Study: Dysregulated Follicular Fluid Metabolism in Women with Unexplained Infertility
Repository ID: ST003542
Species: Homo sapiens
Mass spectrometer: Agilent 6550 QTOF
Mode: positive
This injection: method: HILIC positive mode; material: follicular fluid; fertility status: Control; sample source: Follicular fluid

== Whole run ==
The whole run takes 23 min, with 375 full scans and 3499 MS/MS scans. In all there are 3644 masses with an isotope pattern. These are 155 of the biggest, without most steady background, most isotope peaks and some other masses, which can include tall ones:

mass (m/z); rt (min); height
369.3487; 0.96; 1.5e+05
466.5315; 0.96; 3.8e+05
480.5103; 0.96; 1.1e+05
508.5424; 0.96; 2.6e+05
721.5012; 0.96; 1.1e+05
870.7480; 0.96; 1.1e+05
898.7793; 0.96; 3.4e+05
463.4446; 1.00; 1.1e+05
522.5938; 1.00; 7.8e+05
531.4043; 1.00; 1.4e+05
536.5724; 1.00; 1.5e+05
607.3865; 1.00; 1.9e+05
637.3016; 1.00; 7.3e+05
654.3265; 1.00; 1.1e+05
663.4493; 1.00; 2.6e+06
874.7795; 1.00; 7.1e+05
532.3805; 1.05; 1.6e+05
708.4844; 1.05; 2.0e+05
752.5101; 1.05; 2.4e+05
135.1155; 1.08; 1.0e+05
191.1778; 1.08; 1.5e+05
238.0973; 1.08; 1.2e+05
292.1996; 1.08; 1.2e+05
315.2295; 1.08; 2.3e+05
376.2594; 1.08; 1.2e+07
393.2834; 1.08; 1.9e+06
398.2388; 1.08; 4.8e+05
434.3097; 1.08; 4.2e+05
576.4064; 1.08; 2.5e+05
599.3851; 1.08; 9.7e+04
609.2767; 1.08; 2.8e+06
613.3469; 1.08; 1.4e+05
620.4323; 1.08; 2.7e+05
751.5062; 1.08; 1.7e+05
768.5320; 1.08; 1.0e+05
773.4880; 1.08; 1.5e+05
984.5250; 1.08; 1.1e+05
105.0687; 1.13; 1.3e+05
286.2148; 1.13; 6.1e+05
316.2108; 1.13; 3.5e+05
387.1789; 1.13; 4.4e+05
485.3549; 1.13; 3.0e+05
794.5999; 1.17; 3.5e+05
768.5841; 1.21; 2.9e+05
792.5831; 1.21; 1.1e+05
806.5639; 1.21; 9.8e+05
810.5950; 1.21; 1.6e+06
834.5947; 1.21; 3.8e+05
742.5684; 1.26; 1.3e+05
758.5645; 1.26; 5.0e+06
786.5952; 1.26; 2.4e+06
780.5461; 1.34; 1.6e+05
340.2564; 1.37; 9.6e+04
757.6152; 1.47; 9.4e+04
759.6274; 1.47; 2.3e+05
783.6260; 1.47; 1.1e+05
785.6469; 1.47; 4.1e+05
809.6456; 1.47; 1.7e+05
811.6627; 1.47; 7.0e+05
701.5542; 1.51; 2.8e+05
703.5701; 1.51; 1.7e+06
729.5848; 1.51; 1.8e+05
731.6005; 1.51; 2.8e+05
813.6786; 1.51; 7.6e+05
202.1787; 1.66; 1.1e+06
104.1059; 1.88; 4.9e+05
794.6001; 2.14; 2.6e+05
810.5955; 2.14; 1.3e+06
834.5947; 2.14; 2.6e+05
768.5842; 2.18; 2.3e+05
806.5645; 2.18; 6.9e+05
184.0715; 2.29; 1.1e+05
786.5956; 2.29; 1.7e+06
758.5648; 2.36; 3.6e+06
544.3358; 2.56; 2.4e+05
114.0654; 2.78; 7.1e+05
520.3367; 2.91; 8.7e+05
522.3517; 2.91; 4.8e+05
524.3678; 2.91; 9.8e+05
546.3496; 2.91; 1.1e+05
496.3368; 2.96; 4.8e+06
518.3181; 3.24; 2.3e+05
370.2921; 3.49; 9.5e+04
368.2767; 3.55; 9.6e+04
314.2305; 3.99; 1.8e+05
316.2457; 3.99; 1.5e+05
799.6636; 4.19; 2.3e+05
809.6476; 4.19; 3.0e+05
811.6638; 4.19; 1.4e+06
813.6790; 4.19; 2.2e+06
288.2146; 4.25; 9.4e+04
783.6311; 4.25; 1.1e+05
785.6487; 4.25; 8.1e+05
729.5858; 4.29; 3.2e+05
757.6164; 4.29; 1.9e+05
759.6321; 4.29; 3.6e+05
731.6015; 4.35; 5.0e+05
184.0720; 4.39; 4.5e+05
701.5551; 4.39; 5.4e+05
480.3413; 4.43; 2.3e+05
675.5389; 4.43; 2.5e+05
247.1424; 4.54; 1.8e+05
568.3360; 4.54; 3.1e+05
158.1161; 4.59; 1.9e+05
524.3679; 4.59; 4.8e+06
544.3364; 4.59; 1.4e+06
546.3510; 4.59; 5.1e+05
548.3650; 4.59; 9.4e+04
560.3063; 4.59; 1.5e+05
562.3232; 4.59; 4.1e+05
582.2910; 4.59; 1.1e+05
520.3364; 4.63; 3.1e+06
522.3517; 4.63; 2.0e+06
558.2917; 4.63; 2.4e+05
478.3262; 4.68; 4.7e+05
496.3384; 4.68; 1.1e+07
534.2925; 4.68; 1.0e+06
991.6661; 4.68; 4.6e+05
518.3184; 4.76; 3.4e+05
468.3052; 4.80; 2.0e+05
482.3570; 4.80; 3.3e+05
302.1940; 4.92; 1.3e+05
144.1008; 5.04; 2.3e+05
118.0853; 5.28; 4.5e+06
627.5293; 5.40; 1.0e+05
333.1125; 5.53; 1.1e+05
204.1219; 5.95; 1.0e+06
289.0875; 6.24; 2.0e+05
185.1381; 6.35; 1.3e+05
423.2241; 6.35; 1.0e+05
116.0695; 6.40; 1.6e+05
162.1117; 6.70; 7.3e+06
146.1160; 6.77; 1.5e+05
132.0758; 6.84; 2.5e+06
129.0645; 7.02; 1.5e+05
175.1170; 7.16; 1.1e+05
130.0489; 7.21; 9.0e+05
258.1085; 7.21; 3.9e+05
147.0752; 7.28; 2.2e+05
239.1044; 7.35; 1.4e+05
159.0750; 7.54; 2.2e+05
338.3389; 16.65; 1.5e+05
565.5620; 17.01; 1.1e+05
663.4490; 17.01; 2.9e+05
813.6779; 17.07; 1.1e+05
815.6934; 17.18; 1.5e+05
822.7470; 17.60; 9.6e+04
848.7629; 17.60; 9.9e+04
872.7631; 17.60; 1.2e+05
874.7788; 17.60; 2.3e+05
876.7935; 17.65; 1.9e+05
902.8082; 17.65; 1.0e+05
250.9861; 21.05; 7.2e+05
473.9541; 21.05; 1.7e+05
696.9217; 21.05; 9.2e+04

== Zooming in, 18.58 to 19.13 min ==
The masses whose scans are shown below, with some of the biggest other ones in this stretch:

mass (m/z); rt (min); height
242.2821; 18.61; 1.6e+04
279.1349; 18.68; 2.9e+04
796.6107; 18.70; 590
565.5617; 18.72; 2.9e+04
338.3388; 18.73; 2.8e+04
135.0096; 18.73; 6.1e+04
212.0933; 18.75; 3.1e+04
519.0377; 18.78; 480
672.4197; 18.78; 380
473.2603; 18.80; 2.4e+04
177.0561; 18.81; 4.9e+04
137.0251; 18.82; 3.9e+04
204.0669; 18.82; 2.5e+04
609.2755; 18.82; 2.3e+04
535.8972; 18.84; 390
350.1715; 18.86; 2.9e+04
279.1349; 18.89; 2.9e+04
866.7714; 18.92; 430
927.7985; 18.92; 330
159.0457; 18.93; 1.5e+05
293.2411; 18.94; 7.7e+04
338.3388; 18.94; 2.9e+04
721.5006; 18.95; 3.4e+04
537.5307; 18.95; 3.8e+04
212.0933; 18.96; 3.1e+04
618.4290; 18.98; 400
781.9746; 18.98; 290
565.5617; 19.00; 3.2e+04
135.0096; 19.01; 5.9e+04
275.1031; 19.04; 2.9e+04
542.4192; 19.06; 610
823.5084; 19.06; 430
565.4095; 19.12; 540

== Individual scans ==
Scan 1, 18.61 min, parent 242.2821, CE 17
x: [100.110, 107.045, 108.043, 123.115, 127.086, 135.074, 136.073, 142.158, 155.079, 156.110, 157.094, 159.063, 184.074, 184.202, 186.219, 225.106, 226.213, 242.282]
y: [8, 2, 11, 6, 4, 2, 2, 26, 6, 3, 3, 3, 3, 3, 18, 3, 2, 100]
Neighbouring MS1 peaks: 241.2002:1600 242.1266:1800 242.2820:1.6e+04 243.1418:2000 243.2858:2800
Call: The ion is C16H36N+. Class: Organonitrogen compounds.
Fragment ions: 100.110 = C6H14N+ | 142.158 = C9H20N+ | 186.219 = C12H28N+ | 242.282 = precursor

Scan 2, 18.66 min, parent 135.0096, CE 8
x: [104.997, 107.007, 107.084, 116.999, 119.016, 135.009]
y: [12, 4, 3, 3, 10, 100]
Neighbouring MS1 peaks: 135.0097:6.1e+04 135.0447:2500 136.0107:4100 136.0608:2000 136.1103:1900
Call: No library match. No confident formula. Losses from the precursor: H2O to 116.999.

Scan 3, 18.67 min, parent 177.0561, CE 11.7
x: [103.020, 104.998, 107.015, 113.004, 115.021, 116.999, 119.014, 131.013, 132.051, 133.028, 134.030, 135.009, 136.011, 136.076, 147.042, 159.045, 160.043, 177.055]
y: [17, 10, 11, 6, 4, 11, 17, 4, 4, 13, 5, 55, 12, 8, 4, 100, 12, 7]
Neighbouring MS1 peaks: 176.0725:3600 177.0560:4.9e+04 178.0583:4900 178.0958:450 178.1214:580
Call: Likely aluminium adduct ion: AlC5H12NO4+.

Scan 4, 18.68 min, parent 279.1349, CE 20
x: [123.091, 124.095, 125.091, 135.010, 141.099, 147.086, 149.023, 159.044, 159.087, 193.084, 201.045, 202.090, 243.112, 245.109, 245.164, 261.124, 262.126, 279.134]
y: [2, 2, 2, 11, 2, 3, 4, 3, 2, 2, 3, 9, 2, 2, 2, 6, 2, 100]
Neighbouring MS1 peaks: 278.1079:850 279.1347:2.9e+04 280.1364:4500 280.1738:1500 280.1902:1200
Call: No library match. No confident formula. Losses from the precursor: H2O to 261.124. Fragments with one fitting formula: 123.091 C7H11N2+.

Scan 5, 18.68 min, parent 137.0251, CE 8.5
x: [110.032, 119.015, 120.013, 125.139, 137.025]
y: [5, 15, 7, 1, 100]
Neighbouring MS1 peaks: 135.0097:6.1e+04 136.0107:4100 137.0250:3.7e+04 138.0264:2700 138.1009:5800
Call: Ion formula probably C4H9O3S+. A better scan would help confirm this.
Fragment ions: 119.015 = C4H7O2S+ | 137.025 = precursor

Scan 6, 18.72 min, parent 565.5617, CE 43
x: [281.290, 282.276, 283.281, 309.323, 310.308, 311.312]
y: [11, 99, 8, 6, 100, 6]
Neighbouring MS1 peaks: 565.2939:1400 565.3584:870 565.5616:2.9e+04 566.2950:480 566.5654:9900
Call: Likely N-[2-(hexadecanoylamino)ethyl]octadecanamide, CCCCCCCCCCCCCCCCCC(=O)NCCNC(=O)CCCCCCCCCCCCCCC or a close isomer (C36H72N2O2, [M+H]+).
Fragment ions: 282.276 = C18H36NO+ | 309.323 = C20H41N2+ | 310.308 = C20H40NO+

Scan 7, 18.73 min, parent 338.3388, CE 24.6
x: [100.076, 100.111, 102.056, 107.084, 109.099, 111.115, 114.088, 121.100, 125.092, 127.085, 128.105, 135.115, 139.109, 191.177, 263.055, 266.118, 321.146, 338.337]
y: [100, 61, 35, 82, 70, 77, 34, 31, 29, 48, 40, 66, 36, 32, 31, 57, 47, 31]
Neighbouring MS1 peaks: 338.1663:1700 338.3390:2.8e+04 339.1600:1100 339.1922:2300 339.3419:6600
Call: Ion formula probably C22H44NO+. Some main peaks are unassigned, so the spectrum may be mixed.

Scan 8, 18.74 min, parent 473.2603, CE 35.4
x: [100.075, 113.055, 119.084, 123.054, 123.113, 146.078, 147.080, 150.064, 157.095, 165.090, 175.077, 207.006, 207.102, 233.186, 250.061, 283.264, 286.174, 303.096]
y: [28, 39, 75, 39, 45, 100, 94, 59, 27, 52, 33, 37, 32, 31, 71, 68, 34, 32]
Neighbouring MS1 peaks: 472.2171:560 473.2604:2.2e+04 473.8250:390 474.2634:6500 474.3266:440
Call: Ion formula probably C22H43NaO7P+. The call may need more than this one scan.

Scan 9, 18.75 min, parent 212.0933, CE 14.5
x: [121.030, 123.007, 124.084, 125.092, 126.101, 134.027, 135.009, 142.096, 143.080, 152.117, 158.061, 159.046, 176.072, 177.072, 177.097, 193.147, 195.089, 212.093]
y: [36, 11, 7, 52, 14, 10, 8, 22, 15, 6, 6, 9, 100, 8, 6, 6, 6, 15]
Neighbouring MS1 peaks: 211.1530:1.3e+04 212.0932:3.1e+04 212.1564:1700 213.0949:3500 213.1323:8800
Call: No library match. No confident formula. Losses from the precursor: 2 H2O to 176.072, C3H9NO2 to 121.030. Fragments with one fitting formula: 126.101 C6H12N3+.

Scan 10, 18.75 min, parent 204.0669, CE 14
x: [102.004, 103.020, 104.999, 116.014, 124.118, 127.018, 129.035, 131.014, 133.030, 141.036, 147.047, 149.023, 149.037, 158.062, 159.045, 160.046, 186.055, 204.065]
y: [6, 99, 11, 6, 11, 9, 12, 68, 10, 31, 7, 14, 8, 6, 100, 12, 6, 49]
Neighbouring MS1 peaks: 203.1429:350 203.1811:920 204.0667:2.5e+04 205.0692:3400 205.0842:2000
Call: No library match. No confident formula. Losses from the precursor: CH3NO to 159.045, C2H5NO2 to 129.035.

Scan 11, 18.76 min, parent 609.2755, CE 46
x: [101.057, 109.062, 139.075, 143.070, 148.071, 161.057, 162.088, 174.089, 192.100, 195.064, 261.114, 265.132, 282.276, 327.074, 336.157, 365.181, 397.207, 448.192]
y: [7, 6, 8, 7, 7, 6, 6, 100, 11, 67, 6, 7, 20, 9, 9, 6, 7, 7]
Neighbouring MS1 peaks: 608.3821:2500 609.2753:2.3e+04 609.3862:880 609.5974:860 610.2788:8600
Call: Likely Reserpine, COC(=O)C1C2CC3c4[nH]c5cc(OC)ccc5c4CCN3CC2CC(OC(=O)c2cc(OC)c(OC)c(OC)c2)C1OC (C33H40N2O9, [M+H]+).
Fragment ions: 161.057 = C10H9O2+ | 174.089 = C11H12NO+ | 192.100 = C11H14NO2+ | 265.132 = C17H17N2O+ | 327.074 = C20H11N2O3+ | 365.181 = C22H25N2O3+ | 397.207 = C23H29N2O4+ | 448.192 = C23H30NO8+
Structure candidates for C33H40N2O9 [M+H]+, most likely first: 0.75 Reserpine, COC(=O)C1C2CC3c4[nH]c5cc(OC)ccc5c4CCN3CC2CC(OC(=O)c2cc(OC)c(OC)c(OC)c2)C1OC | 0.19 Methoserpidine, COC(=O)C1C2CC3c4[nH]c5ccc(OC)cc5c4CCN3CC2CC(OC(=O)c2cc(OC)c(OC)c(OC)c2)C1OC | 0.04 COC(=O)C1C(OC)C(OC(=O)c2cc(OC)c(OC)c(OC)c2)CC2CCN3CCc4c([nH]c5cc(OC)ccc45)C3C21 | 0.02 something else

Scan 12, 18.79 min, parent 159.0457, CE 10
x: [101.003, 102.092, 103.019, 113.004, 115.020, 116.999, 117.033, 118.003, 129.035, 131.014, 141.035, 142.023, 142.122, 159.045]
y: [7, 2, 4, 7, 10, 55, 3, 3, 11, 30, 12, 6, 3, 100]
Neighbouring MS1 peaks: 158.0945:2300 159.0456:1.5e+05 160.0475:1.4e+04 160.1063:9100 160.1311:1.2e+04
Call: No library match. No confident formula. Losses from the precursor: H2O to 141.035, C2H4 to 131.014, CH2O to 129.035, C3H6 to 116.999.

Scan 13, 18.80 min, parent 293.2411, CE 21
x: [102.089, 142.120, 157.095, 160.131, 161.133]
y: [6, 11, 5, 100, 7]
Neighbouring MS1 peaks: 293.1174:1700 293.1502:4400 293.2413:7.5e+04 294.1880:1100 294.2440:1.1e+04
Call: [M+H]+ of C14H32N2O4; best candidate, uncertain: Edetol, CC(O)CN(CCN(CC(C)O)CC(C)O)CC(C)O. The call may need more than this one scan.
Fragment ions: 160.131 = C8H18NO2+
Structure candidates for C14H32N2O4 [M+H]+, most likely first: 0.60 Edetol, CC(O)CN(CCN(CC(C)O)CC(C)O)CC(C)O | 0.40 something else

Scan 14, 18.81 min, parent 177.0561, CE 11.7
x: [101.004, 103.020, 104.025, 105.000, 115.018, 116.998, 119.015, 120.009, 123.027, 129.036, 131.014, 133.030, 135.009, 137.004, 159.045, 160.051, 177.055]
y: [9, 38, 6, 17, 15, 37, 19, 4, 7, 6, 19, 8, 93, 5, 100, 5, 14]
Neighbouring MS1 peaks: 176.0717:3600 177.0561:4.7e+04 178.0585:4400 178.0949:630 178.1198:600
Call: Likely aluminium adduct ion: AlC5H12NO4+.

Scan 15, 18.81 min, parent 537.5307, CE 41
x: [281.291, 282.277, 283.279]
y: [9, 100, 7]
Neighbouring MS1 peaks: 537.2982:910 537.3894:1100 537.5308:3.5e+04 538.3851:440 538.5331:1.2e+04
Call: Tentatively N-[2-(hexadecanoylamino)ethyl]hexadecanamide, CCCCCCCCCCCCCCCC(=O)NCCNC(=O)CCCCCCCCCCCCCCC or a related isomer (C34H68N2O2, [M+H]+). Class: Fatty Acyls.
Fragment ions: 281.291 = C18H37N2+ | 282.277 = C18H36NO+

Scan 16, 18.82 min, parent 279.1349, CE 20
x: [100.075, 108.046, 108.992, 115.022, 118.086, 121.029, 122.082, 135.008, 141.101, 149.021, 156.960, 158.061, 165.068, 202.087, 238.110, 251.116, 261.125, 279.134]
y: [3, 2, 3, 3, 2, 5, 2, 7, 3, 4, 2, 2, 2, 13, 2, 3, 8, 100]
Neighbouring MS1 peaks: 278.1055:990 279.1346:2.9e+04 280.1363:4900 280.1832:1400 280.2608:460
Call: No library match. No confident formula. Losses from the precursor: H2O to 261.125. Fragments with one fitting formula: 141.101 C7H13N2O+, 100.075 C5H10NO+.

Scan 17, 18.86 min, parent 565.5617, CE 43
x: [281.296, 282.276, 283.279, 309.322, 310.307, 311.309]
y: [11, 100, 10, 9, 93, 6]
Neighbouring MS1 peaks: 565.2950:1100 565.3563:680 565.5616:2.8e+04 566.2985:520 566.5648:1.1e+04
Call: Tentatively N-[2-(hexadecanoylamino)ethyl]octadecanamide, CCCCCCCCCCCCCCCCCC(=O)NCCNC(=O)CCCCCCCCCCCCCCC or a related isomer (C36H72N2O2, [M+H]+). A better scan would help confirm this.
Fragment ions: 282.276 = C18H36NO+ | 309.322 = C20H41N2+ | 310.307 = C20H40NO+

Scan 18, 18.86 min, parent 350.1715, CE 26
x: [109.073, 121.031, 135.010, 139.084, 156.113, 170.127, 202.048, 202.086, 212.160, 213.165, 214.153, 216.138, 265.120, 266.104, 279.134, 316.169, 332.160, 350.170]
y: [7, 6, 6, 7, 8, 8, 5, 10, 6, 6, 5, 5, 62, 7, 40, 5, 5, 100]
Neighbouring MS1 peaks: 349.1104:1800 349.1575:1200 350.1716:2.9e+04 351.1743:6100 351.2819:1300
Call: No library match. Tentative formulas, best first: C14H28N3O5S+ 0.18. Fragments with one fitting formula: 170.127 C8H16N3O+.

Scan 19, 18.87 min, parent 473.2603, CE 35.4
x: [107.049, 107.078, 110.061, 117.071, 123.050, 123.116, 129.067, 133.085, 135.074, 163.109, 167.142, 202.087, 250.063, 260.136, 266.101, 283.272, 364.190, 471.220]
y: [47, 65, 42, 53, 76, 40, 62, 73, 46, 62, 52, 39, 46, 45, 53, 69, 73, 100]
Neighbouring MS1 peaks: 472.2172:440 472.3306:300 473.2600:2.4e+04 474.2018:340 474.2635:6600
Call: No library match. No confident formula. Fragments with one fitting formula: 167.142 C11H19O+, 123.116 C9H15+.

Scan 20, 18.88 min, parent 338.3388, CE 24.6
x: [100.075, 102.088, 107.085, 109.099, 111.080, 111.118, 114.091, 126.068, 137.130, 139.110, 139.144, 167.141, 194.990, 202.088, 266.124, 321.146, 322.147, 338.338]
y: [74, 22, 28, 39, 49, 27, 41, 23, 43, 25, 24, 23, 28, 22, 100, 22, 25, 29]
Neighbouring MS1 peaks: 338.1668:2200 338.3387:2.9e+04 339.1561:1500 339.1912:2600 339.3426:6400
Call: The ion is C22H44NO+. A better scan would help confirm this. Some main peaks are unassigned, so the spectrum may be mixed.

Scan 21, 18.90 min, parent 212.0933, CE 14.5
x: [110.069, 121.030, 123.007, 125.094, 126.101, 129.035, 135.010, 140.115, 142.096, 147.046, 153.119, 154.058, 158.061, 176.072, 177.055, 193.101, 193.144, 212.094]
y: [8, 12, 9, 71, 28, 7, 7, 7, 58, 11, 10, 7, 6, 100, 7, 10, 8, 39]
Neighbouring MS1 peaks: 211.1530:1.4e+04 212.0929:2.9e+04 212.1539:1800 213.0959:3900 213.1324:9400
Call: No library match. No confident formula. Losses from the precursor: 2 H2O to 176.072, C3H9NO2 to 121.030. Fragments with one fitting formula: 126.101 C6H12N3+.

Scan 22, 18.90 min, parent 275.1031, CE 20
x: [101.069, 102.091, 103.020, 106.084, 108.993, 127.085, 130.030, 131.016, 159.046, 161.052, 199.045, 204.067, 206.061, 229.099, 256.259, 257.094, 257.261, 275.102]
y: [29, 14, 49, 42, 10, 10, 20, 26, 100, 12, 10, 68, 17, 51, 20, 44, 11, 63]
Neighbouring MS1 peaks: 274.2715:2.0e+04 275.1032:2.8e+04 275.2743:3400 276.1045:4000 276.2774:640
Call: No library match. Tentative formulas, best first: C11H19N2O4S+ 0.28. Losses from the precursor: CH2O2 to 229.099.

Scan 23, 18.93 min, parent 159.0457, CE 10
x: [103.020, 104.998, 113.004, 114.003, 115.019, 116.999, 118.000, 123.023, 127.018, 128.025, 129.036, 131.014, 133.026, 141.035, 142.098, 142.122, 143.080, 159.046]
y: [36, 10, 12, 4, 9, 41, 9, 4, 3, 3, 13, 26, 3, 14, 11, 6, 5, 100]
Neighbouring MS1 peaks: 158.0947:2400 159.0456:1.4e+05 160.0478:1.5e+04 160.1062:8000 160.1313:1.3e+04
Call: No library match. No confident formula. Losses from the precursor: H2O to 141.035, C2H4 to 131.014, CH2O to 129.036, C3H6 to 116.999.

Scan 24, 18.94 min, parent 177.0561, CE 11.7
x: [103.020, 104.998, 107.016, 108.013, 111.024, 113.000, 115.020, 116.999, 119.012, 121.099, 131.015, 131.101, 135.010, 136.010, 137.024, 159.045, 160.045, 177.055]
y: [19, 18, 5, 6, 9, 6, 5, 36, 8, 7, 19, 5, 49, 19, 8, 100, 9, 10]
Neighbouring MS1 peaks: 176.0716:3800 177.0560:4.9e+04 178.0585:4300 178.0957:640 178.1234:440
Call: Likely aluminium adduct ion: AlC5H12NO4+.

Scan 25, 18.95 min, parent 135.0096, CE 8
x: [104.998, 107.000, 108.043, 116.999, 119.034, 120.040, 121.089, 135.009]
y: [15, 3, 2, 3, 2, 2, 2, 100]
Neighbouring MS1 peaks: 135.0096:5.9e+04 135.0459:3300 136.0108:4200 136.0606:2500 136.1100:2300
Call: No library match. No confident formula. Losses from the precursor: H2O to 116.999, CH2O to 104.998.

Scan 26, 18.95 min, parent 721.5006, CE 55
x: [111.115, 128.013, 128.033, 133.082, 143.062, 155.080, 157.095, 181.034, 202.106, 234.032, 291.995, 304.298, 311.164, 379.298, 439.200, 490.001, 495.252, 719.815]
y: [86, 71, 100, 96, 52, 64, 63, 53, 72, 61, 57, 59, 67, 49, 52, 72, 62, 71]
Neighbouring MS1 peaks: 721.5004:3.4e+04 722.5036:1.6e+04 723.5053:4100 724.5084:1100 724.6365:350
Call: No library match. No confident formula. Fragments with one fitting formula: 155.080 C7H11N2O2+, 128.033 C5H6NO3+, 111.115 C8H15+.

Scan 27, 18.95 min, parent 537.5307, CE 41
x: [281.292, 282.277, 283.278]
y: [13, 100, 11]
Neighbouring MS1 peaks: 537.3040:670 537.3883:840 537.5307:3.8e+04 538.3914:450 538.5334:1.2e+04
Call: Tentatively N-[2-(hexadecanoylamino)ethyl]hexadecanamide, CCCCCCCCCCCCCCCC(=O)NCCNC(=O)CCCCCCCCCCCCCCC or a related isomer (C34H68N2O2, [M+H]+). Class: Fatty Acyls.
Fragment ions: 281.292 = C18H37N2+ | 282.277 = C18H36NO+

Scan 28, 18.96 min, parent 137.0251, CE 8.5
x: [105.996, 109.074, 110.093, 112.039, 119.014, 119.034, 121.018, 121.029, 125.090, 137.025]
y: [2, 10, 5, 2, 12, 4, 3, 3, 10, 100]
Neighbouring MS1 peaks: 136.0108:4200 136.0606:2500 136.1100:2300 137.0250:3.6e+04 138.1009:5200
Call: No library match. No confident formula. Losses from the precursor: H2O to 119.014.

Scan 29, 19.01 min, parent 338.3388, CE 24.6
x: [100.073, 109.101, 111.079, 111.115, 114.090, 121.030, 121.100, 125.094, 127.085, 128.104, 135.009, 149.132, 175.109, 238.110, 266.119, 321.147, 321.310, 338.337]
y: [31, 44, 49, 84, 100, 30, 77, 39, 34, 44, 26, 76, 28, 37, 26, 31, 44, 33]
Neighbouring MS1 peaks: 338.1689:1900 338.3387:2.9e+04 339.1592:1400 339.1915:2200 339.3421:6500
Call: The ion is C22H44NO+. A better scan would help confirm this.

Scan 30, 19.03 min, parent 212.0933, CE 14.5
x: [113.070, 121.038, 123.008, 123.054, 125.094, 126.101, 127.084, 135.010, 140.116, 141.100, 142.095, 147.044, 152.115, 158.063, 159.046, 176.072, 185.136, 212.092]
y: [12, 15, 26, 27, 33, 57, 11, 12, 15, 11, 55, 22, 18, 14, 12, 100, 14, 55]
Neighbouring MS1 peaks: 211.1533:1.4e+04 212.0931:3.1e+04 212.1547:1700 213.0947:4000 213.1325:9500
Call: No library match. No confident formula. Losses from the precursor: 2 H2O to 176.072. Fragments with one fitting formula: 126.101 C6H12N3+.

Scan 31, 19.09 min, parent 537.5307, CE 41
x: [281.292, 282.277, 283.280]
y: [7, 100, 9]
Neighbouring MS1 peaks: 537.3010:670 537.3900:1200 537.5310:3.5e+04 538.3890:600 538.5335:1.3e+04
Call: Tentatively N-[2-(hexadecanoylamino)ethyl]hexadecanamide, CCCCCCCCCCCCCCCC(=O)NCCNC(=O)CCCCCCCCCCCCCCC or a related isomer (C34H68N2O2, [M+H]+). Class: Fatty Acyls.
Fragment ions: 281.292 = C18H37N2+ | 282.277 = C18H36NO+

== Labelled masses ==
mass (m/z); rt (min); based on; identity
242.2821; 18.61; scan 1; C16H36N+
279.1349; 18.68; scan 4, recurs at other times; not assigned (perhaps background, or a peak's tail)
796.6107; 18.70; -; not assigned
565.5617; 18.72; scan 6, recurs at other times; likely N-[2-(hexadecanoylamino)ethyl]octadecanamide or an isomer, C36H72N2O2 [M+H]+, usually a lab contaminant (perhaps background, or a peak's tail)
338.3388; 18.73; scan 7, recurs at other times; tentatively C22H44NO+ (the spectrum may be mixed) (perhaps background, or a peak's tail)
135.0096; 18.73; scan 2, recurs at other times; not assigned (perhaps background, or a peak's tail)
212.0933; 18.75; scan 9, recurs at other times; not assigned (perhaps background, or a peak's tail)
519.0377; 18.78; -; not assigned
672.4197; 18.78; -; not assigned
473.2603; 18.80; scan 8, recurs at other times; tentatively C22H43NaO7P+ (perhaps background, or a peak's tail)
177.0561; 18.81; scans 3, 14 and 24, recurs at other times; probably an aluminium adduct ion (perhaps background, or a peak's tail)
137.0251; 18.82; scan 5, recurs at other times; tentatively C4H9O3S+ (perhaps background, or a peak's tail)
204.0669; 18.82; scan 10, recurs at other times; not assigned (perhaps background, or a peak's tail)
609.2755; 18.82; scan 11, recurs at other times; likely Reserpine, C33H40N2O9 [M+H]+, often an added standard (perhaps background, or a peak's tail)
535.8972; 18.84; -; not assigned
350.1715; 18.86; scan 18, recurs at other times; not assigned (perhaps background, or a peak's tail)
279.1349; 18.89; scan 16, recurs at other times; not assigned (perhaps background, or a peak's tail)
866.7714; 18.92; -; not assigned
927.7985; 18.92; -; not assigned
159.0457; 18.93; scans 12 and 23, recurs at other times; not assigned (perhaps background, or a peak's tail)
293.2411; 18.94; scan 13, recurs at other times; tentatively Edetol, C14H32N2O4 [M+H]+, usually a lab contaminant (perhaps background, or a peak's tail)
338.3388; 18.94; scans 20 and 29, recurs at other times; probably C22H44NO+ (the spectrum may be mixed) (perhaps background, or a peak's tail)
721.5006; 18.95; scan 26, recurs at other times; not assigned (perhaps background, or a peak's tail)
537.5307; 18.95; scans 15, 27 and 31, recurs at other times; tentatively N-[2-(hexadecanoylamino)ethyl]hexadecanamide or an isomer, C34H68N2O2 [M+H]+, usually a lab contaminant (perhaps background, or a peak's tail)
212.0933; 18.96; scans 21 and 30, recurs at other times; not assigned (perhaps background, or a peak's tail)
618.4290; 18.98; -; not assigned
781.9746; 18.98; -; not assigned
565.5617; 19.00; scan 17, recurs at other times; tentatively N-[2-(hexadecanoylamino)ethyl]octadecanamide or an isomer, C36H72N2O2 [M+H]+, usually a lab contaminant (perhaps background, or a peak's tail)
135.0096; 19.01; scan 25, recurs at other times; not assigned (perhaps background, or a peak's tail)
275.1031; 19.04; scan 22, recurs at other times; not assigned (perhaps background, or a peak's tail)
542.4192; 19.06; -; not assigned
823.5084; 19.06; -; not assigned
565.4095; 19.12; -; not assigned